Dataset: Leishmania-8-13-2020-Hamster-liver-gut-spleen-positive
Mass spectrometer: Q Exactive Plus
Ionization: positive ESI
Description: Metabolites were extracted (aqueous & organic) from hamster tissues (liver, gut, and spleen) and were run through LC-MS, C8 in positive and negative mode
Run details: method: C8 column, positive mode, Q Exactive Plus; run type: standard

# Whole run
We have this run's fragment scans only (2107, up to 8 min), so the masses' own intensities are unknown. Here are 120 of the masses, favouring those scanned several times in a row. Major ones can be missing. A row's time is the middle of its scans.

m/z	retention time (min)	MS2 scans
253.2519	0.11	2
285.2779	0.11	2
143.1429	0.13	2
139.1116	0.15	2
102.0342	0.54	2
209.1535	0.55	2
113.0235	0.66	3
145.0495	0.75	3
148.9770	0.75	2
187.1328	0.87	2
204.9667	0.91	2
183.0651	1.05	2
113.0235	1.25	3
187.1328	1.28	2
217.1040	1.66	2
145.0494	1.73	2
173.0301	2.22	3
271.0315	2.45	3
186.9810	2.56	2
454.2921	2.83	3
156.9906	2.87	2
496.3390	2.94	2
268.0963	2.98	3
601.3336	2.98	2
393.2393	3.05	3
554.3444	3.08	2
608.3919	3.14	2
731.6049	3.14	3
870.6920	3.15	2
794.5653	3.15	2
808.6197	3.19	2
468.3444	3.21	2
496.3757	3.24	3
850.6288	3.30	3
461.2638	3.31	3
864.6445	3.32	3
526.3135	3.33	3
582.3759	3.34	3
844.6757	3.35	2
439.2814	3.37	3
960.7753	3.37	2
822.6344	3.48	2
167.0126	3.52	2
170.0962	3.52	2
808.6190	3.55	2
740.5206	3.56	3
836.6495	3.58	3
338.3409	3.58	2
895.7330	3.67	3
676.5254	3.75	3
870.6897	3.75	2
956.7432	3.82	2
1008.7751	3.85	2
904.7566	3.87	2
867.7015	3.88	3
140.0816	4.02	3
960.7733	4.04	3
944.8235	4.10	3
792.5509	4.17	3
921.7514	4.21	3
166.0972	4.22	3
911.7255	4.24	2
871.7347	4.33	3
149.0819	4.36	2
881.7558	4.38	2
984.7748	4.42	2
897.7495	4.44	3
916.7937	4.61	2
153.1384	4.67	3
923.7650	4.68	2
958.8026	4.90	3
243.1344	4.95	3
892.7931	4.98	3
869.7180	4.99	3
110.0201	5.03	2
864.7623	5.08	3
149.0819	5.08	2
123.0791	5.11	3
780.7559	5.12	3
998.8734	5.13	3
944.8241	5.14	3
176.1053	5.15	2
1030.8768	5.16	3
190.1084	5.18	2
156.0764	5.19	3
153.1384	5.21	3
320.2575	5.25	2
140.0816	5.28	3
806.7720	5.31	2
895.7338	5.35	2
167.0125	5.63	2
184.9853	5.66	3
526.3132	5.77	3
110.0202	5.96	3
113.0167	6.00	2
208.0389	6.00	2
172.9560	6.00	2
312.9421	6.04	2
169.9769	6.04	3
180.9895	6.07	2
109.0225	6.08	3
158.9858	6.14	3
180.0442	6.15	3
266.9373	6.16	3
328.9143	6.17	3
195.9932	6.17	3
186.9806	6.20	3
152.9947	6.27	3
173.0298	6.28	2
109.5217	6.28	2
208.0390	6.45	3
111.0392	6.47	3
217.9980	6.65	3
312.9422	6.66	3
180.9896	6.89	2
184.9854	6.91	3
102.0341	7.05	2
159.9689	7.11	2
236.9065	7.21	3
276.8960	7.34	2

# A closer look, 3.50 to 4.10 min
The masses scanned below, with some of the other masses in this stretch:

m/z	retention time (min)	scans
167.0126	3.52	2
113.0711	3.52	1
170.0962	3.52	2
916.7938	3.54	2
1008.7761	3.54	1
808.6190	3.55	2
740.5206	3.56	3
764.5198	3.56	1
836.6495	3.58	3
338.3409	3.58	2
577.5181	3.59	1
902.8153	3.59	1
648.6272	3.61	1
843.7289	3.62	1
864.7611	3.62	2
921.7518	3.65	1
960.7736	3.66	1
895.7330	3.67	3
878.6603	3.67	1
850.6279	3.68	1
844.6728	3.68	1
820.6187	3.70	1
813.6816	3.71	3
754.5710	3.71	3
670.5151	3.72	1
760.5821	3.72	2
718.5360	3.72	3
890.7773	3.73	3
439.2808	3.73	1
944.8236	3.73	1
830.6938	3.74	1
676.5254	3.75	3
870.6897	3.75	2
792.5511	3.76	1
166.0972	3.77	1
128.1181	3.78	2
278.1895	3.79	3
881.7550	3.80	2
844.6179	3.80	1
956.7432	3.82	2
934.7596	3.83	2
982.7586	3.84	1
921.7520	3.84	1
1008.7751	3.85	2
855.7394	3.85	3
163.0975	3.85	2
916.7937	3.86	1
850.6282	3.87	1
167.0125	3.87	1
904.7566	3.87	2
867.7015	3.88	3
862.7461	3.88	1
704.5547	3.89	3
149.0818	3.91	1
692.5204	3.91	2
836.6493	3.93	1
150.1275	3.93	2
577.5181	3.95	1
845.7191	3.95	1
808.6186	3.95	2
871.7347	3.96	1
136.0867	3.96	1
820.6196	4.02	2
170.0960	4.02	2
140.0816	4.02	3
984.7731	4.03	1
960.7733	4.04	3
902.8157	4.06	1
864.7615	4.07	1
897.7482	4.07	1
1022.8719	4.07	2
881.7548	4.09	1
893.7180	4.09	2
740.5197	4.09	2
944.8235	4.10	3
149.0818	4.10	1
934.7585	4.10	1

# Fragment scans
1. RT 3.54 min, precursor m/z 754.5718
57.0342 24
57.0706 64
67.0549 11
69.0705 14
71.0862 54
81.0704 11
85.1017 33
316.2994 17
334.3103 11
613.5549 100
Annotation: Ion C43H81NO7P+, likely [M+H]+ of C43H80NO7P; structure open. Estimated probability 0.81.
Peaks: 613.5549 C41H73O3+ | 334.3103 C22H40NO+ | 85.1017 C6H13+ | 81.0704 C6H9+ | 71.0862 C5H11+ | 69.0705 C5H9+ | 67.0549 C5H7+ | 57.0706 C4H9+ | 57.0342 C3H5O+

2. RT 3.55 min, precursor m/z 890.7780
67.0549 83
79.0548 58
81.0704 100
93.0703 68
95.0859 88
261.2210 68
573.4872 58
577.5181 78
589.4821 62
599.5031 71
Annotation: Fragments with one fitting formula: 95.0859 C7H11+, 93.0703 C7H9+, 81.0704 C6H9+, 79.0548 C6H7+, 67.0549 C5H7+. No formula scored well. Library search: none.

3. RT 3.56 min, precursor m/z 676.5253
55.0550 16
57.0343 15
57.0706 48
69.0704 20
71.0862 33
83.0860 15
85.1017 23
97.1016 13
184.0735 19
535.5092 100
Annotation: Best ion formula, uncertain: C37H75NO7P+. Estimated probability 0.80. Likely class: Glycerophospholipids.
Peaks: 535.5092 C35H67O3+ | 184.0735 C5H15NO4P+ | 97.1016 C7H13+ | 85.1017 C6H13+ | 83.0860 C6H11+ | 71.0862 C5H11+ | 69.0704 C5H9+ | 57.0706 C4H9+ | 57.0343 C3H5O+ | 55.0550 C4H7+

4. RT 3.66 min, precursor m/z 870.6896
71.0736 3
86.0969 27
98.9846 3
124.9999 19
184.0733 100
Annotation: Lipid: PC 42:2 (C50H96NO8P, [M+H]+).
Peaks: 184.0733 C5H15NO4P+ | 124.9999 C2H6O4P+ | 86.0969 C5H12N+

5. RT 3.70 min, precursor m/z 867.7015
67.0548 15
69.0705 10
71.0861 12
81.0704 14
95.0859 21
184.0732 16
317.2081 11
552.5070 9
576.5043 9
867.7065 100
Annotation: Fragments with one fitting formula: 95.0859 C7H11+, 81.0704 C6H9+, 71.0861 C5H11+, 69.0705 C5H9+, 67.0548 C5H7+. No formula scored well. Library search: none.

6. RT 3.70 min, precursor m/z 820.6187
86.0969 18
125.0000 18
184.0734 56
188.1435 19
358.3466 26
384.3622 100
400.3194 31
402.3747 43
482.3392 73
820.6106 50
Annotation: Lipid: PC O-40:6 (C48H86NO7P, [M+H]+).
Peaks: 482.3392 C27H49NO4P+ | 402.3747 C27H48NO+ | 384.3622 C27H46N+ | 358.3466 C25H44N+ | 188.1435 C13H18N+ | 184.0734 C5H15NO4P+ | 125.0000 C2H6O4P+ | 86.0969 C5H12N+

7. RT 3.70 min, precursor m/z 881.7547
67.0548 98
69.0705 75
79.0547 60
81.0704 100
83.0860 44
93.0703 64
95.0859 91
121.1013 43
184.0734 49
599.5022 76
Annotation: Fragments with one fitting formula: 121.1013 C9H13+, 95.0859 C7H11+, 93.0703 C7H9+, 83.0860 C6H11+, 81.0704 C6H9+, 79.0547 C6H7+, 69.0705 C5H9+, 67.0548 C5H7+. No formula scored well. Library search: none.

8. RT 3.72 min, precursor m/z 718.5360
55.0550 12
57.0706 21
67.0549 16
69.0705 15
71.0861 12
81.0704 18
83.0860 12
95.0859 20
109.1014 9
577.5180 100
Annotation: Level 3: PE 34:1 | C39H76NO8P | [M+H]+.
Peaks: 109.1014 C8H13+ | 95.0859 C7H11+ | 83.0860 C6H11+ | 81.0704 C6H9+ | 71.0861 C5H11+ | 69.0705 C5H9+ | 67.0549 C5H7+ | 57.0706 C4H9+ | 55.0550 C4H7+

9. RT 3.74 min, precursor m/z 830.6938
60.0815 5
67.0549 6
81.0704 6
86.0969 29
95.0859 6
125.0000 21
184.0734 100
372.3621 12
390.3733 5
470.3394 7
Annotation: ether phosphatidylcholine; PC O-40:1; C48H96NO7P; [M+H]+.
Peaks: 390.3733 C26H48NO+ | 372.3621 C26H46N+ | 184.0734 C5H15NO4P+ | 125.0000 C2H6O4P+ | 95.0859 C7H11+ | 86.0969 C5H12N+ | 81.0704 C6H9+ | 67.0549 C5H7+ | 60.0815 C3H10N+

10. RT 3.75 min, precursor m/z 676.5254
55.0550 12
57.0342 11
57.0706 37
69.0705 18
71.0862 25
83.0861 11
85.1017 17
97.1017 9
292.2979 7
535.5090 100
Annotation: Best ion formula, uncertain: C37H75NO7P+. Estimated probability 0.80. Likely class: Glycerophospholipids.
Peaks: 535.5090 C35H67O3+ | 97.1017 C7H13+ | 85.1017 C6H13+ | 83.0861 C6H11+ | 71.0862 C5H11+ | 69.0705 C5H9+ | 57.0706 C4H9+ | 57.0342 C3H5O+ | 55.0550 C4H7+

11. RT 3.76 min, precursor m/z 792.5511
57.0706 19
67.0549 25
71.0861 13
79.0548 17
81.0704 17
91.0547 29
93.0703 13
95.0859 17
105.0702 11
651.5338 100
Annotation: Ion formula C45H79NO8P+; adduct and structure open. Estimated probability 1.00. Likely class: Glycerophospholipids.
Peaks: 105.0702 C8H9+ | 95.0859 C7H11+ | 93.0703 C7H9+ | 91.0547 C7H7+ | 81.0704 C6H9+ | 79.0548 C6H7+ | 71.0861 C5H11+ | 67.0549 C5H7+ | 57.0706 C4H9+

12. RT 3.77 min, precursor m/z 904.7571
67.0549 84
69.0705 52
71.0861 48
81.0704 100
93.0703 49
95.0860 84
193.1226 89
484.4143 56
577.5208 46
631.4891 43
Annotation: Best ion formula, uncertain: C55H102NO8+.
Peaks: 577.5208 C37H69O4+ | 193.1226 C12H17O2+ | 95.0860 C7H11+ | 93.0703 C7H9+ | 81.0704 C6H9+ | 71.0861 C5H11+ | 69.0705 C5H9+ | 67.0549 C5H7+

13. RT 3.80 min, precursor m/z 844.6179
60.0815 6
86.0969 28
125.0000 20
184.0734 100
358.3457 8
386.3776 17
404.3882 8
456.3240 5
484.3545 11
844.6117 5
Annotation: Best ion formula, uncertain: C48H88NNaO7P+. This ion alone may not settle the call. Estimated probability 0.84.
Peaks: 844.6117 C48H88NNaO7P+ precursor | 386.3776 C25H49NNa+ | 358.3457 C23H45NNa+ | 86.0969 C5H12N+ | 60.0815 C3H10N+

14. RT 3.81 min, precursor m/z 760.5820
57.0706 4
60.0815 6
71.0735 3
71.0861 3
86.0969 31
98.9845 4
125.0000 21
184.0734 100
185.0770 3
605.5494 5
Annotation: Lipid: PC 34:1 (C42H82NO8P, [M+H]+).
Peaks: 184.0734 C5H15NO4P+ | 125.0000 C2H6O4P+ | 86.0969 C5H12N+ | 60.0815 C3H10N+

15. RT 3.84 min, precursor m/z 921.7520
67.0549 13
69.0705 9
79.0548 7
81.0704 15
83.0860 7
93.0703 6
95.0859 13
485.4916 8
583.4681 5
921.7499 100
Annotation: Best ion formula, uncertain: C57H102NaO7+.
Peaks: 921.7499 C57H102NaO7+ precursor | 95.0859 C7H11+ | 93.0703 C7H9+ | 83.0860 C6H11+ | 81.0704 C6H9+ | 79.0548 C6H7+ | 69.0705 C5H9+ | 67.0549 C5H7+

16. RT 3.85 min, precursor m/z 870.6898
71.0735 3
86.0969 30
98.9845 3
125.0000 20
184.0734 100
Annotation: PC 42:2, C50H96NO8P, [M+H]+; phosphatidylcholine by its class-specific fragments. Only the total of carbons and double bonds is known.
Peaks: 184.0734 C5H15NO4P+ | 125.0000 C2H6O4P+ | 86.0969 C5H12N+

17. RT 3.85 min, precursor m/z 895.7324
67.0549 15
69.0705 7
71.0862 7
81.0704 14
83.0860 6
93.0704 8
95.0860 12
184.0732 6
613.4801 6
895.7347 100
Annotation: Fragments with one fitting formula: 95.0860 C7H11+, 93.0704 C7H9+, 83.0860 C6H11+, 81.0704 C6H9+, 71.0862 C5H11+, 69.0705 C5H9+, 67.0549 C5H7+. No formula scored well. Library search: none.

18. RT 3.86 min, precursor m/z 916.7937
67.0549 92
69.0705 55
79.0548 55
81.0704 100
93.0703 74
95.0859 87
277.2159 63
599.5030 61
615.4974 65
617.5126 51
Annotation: Best ion formula, uncertain: C57H106NO7+.
Peaks: 599.5030 C39H67O4+ | 277.2159 C18H29O2+ | 95.0859 C7H11+ | 93.0703 C7H9+ | 81.0704 C6H9+ | 79.0548 C6H7+ | 69.0705 C5H9+ | 67.0549 C5H7+

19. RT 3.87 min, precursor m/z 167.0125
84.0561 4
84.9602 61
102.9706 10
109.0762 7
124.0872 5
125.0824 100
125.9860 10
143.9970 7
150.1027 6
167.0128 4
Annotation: No formula scored well. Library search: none.

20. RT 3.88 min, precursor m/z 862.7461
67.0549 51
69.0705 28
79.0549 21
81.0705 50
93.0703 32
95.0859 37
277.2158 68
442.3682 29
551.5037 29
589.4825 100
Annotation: Fragments with one fitting formula: 95.0859 C7H11+, 93.0703 C7H9+, 81.0705 C6H9+, 79.0549 C6H7+, 69.0705 C5H9+, 67.0549 C5H7+. No formula scored well. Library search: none.

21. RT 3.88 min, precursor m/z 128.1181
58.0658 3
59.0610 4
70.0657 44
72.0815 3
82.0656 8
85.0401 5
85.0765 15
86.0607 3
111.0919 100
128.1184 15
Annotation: Ion C6H14N3+, likely [M+H]+ of C6H13N3; structure open. Estimated probability 0.91.
Candidates for C6H13N3 [M+H]+, with the chance of each: 2-(2-methyl-4,5-dihydroimidazol-1-yl)ethanamine, CC1=NCCN1CCN 23% | (2-methyl-1,4,5,6-tetrahydropyrimidin-6-yl)methanamine, CC1=NCCC(CN)N1 6% | 2,6-dimethyl-1,4,5,6-tetrahydropyrimidin-4-amine, CC1=NC(N)CC(C)N1 4% | something else 67%
Peaks: 128.1184 C6H14N3+ precursor | 111.0919 C6H11N2+ | 85.0765 C4H9N2+ | 82.0656 C5H8N+ | 70.0657 C4H8N+ | 59.0610 C2H7N2+

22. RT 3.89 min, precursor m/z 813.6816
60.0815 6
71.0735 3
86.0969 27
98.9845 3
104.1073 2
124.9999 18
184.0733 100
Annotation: [M+H]+ of SM 42:2;O2, C47H93N2O6P (rule-based lipid annotation).
Peaks: 184.0733 C5H15NO4P+ | 124.9999 C2H6O4P+ | 86.0969 C5H12N+ | 60.0815 C3H10N+

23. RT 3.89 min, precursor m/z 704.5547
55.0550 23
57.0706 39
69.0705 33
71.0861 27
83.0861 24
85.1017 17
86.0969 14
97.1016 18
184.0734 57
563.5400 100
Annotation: Ion formula C39H79NO7P+; adduct and structure open. Estimated probability 0.93. Likely class: Glycerophospholipids.
Peaks: 563.5400 C37H71O3+ | 184.0734 C5H15NO4P+ | 97.1016 C7H13+ | 86.0969 C5H12N+ | 85.1017 C6H13+ | 83.0861 C6H11+ | 71.0861 C5H11+ | 69.0705 C5H9+ | 57.0706 C4H9+ | 55.0550 C4H7+

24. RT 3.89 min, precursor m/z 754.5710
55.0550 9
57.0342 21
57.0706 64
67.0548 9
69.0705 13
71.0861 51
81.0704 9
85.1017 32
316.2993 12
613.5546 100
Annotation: Best ion formula, uncertain: C43H81NO7P+. Estimated probability 0.86. Likely class: Glycerophospholipids.
Peaks: 613.5546 C41H73O3+ | 85.1017 C6H13+ | 81.0704 C6H9+ | 71.0861 C5H11+ | 69.0705 C5H9+ | 67.0548 C5H7+ | 57.0706 C4H9+ | 57.0342 C3H5O+ | 55.0550 C4H7+

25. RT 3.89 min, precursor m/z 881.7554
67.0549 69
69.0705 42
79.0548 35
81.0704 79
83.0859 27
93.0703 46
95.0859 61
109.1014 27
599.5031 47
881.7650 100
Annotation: Ion formula C55H102NaO6+; adduct and structure open. Estimated probability 0.92. Likely class: Glycerolipids. This ion alone may not settle the call.
Peaks: 881.7650 C55H102NaO6+ precursor | 109.1014 C8H13+ | 95.0859 C7H11+ | 93.0703 C7H9+ | 83.0859 C6H11+ | 81.0704 C6H9+ | 79.0548 C6H7+ | 69.0705 C5H9+ | 67.0549 C5H7+

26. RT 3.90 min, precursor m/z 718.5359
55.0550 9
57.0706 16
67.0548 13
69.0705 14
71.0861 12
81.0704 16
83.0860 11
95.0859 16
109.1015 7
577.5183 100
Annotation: [M+H]+ of PE 34:1, C39H76NO8P (rule-based lipid annotation).
Peaks: 577.5183 C37H69O4+ | 109.1015 C8H13+ | 95.0859 C7H11+ | 83.0860 C6H11+ | 81.0704 C6H9+ | 71.0861 C5H11+ | 69.0705 C5H9+ | 67.0548 C5H7+ | 57.0706 C4H9+ | 55.0550 C4H7+

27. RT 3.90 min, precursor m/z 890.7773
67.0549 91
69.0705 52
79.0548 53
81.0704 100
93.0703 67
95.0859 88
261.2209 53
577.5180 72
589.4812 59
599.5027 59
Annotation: Best ion formula, uncertain: C55H104NO7+.
Peaks: 261.2209 C18H29O+ | 95.0859 C7H11+ | 93.0703 C7H9+ | 81.0704 C6H9+ | 79.0548 C6H7+ | 69.0705 C5H9+ | 67.0549 C5H7+

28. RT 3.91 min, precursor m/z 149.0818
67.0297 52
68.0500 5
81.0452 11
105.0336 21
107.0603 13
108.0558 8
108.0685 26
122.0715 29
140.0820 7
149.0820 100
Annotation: Ion formula C7H9N4+; adduct and structure open. Estimated probability 1.00.
Peaks: 149.0820 C7H9N4+ precursor | 122.0715 C6H8N3+ | 108.0685 C6H8N2+• | 108.0558 C5H6N3+ | 107.0603 C6H7N2+ | 81.0452 C4H5N2+ | 68.0500 C4H6N+ | 67.0297 C3H3N2+

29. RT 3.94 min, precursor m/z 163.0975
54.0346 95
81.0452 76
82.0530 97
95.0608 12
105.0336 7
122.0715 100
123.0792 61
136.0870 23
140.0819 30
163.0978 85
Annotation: Ion formula C8H11N4+; adduct and structure open. Estimated probability 1.00.
Peaks: 163.0978 C8H11N4+ precursor | 136.0870 C7H10N3+ | 123.0792 C6H9N3+• | 122.0715 C6H8N3+ | 95.0608 C5H7N2+ | 81.0452 C4H5N2+ | 54.0346 C3H4N+

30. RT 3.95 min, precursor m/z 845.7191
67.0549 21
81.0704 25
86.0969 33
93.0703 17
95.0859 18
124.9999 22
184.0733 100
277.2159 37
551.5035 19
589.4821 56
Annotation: Fragments with one fitting formula: 95.0859 C7H11+, 93.0703 C7H9+, 86.0969 C5H12N+, 81.0704 C6H9+, 67.0549 C5H7+. No formula scored well. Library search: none.

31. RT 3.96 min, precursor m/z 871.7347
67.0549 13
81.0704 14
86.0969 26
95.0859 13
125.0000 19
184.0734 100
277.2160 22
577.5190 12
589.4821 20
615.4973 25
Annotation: Fragments with one fitting formula: 95.0859 C7H11+, 86.0969 C5H12N+, 81.0704 C6H9+, 67.0549 C5H7+. No formula scored well. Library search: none.

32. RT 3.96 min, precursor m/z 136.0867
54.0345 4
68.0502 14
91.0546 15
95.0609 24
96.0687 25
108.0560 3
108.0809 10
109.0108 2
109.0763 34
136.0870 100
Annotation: Ion formula C7H10N3+; adduct and structure open. Estimated probability 1.00.
Peaks: 136.0870 C7H10N3+ precursor | 109.0763 C6H9N2+ | 108.0560 C5H6N3+ | 95.0609 C5H7N2+ | 68.0502 C4H6N+ | 54.0345 C3H4N+

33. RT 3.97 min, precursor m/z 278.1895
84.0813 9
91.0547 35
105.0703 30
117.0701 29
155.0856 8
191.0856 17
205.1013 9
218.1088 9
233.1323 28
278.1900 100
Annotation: [M+H]+ of Amitriptyline (C20H23N); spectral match. N(C)(C)CCC=C1c2ccccc2CCc2ccccc21.
Peaks: 278.1900 C20H24N+ precursor | 233.1323 C18H17+ | 218.1088 C17H14+• | 205.1013 C16H13+ | 191.0856 C15H11+ | 155.0856 C12H11+ | 117.0701 C9H9+ | 105.0703 C8H9+ | 91.0547 C7H7+ benzyl/tropylium | 84.0813 C5H10N+

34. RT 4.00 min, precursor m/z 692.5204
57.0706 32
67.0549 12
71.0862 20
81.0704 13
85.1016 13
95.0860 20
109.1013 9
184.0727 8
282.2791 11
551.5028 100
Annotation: Ion formula C37H75NO8P+; adduct and structure open. Estimated probability 1.00. Likely class: Glycerophospholipids.
Peaks: 551.5028 C35H67O4+ | 282.2791 C18H36NO+ | 109.1013 C8H13+ | 95.0860 C7H11+ | 85.1016 C6H13+ | 81.0704 C6H9+ | 71.0862 C5H11+ | 67.0549 C5H7+ | 57.0706 C4H9+

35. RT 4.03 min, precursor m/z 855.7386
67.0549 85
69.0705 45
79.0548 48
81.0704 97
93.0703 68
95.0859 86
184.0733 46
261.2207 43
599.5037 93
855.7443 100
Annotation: Fragments with one fitting formula: 95.0859 C7H11+, 93.0703 C7H9+, 81.0704 C6H9+, 79.0548 C6H7+, 69.0705 C5H9+, 67.0549 C5H7+. No formula scored well. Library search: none.

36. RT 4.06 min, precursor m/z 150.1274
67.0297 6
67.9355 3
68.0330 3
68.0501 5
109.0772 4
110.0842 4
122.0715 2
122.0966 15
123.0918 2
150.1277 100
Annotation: Ion formula C10H16N+; adduct and structure open.

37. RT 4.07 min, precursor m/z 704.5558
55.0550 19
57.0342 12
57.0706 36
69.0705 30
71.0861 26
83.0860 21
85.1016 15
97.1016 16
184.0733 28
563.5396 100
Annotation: Ion formula C39H79NO7P+; adduct and structure open. Estimated probability 0.93. Likely class: Glycerophospholipids.
Peaks: 563.5396 C37H71O3+ | 184.0733 C5H15NO4P+ | 97.1016 C7H13+ | 85.1016 C6H13+ | 83.0860 C6H11+ | 71.0861 C5H11+ | 69.0705 C5H9+ | 57.0706 C4H9+ | 57.0342 C3H5O+ | 55.0550 C4H7+

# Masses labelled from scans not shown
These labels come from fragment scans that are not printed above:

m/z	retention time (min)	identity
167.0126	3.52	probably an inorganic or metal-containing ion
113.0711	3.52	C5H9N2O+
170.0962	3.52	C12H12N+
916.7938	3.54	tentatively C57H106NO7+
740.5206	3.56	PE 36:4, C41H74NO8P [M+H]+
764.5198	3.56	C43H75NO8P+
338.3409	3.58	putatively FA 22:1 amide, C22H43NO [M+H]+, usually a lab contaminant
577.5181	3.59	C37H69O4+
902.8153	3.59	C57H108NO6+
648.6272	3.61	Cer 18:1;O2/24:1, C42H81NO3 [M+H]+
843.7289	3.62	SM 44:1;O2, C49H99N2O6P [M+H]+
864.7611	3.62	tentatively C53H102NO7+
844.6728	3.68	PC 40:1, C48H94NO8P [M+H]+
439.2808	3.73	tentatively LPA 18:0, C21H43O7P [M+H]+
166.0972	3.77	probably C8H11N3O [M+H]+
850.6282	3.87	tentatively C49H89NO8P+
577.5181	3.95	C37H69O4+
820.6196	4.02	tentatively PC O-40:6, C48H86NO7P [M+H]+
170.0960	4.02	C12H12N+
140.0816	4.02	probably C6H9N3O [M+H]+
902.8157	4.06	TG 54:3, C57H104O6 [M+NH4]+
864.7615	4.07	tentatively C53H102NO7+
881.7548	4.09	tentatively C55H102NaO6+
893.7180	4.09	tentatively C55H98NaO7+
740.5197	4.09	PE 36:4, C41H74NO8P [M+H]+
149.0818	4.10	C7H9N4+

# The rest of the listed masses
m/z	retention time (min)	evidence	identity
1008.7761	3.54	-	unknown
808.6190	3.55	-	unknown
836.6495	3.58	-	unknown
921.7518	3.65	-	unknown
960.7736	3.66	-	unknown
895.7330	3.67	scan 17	unknown
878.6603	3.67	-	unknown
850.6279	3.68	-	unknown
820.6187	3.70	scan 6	PC O-40:6, C48H86NO7P [M+H]+
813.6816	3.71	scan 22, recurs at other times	SM 42:2;O2, C47H93N2O6P [M+H]+ (perhaps background, or a peak's tail)
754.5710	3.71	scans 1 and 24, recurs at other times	probably C43H80NO7P [M+H]+ (perhaps background, or a peak's tail)
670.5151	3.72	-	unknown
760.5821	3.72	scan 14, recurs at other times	PC 34:1, C42H82NO8P [M+H]+ (perhaps background, or a peak's tail)
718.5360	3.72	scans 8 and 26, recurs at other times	PE 34:1, C39H76NO8P [M+H]+ (perhaps background, or a peak's tail)
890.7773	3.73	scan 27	tentatively C55H104NO7+
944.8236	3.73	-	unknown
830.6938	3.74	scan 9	PC O-40:1, C48H96NO7P [M+H]+
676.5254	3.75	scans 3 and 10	tentatively C37H75NO7P+
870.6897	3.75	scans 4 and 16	PC 42:2, C50H96NO8P [M+H]+
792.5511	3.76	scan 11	C45H79NO8P+
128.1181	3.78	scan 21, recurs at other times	probably C6H13N3 [M+H]+ (perhaps background, or a peak's tail)
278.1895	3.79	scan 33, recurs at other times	putatively Amitriptyline, C20H23N [M+H]+ (perhaps background, or a peak's tail)
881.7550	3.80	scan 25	probably C55H102NaO6+
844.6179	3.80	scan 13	tentatively C48H88NNaO7P+
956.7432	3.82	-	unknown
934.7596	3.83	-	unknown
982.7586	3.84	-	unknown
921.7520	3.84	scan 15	tentatively C57H102NaO7+
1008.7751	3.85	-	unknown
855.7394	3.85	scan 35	unknown
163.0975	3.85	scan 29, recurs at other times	C8H11N4+ (perhaps background, or a peak's tail)
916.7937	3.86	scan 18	tentatively C57H106NO7+
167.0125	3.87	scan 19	unknown
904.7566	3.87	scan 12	tentatively C55H102NO8+
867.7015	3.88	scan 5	unknown
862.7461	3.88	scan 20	unknown
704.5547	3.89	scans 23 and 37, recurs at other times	C39H79NO7P+ (perhaps background, or a peak's tail)
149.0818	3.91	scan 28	C7H9N4+
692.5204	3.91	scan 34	C37H75NO8P+
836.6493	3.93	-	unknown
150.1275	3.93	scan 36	probably C10H16N+
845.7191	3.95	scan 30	unknown
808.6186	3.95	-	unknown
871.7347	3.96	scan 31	unknown
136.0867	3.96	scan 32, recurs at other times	C7H10N3+ (perhaps background, or a peak's tail)
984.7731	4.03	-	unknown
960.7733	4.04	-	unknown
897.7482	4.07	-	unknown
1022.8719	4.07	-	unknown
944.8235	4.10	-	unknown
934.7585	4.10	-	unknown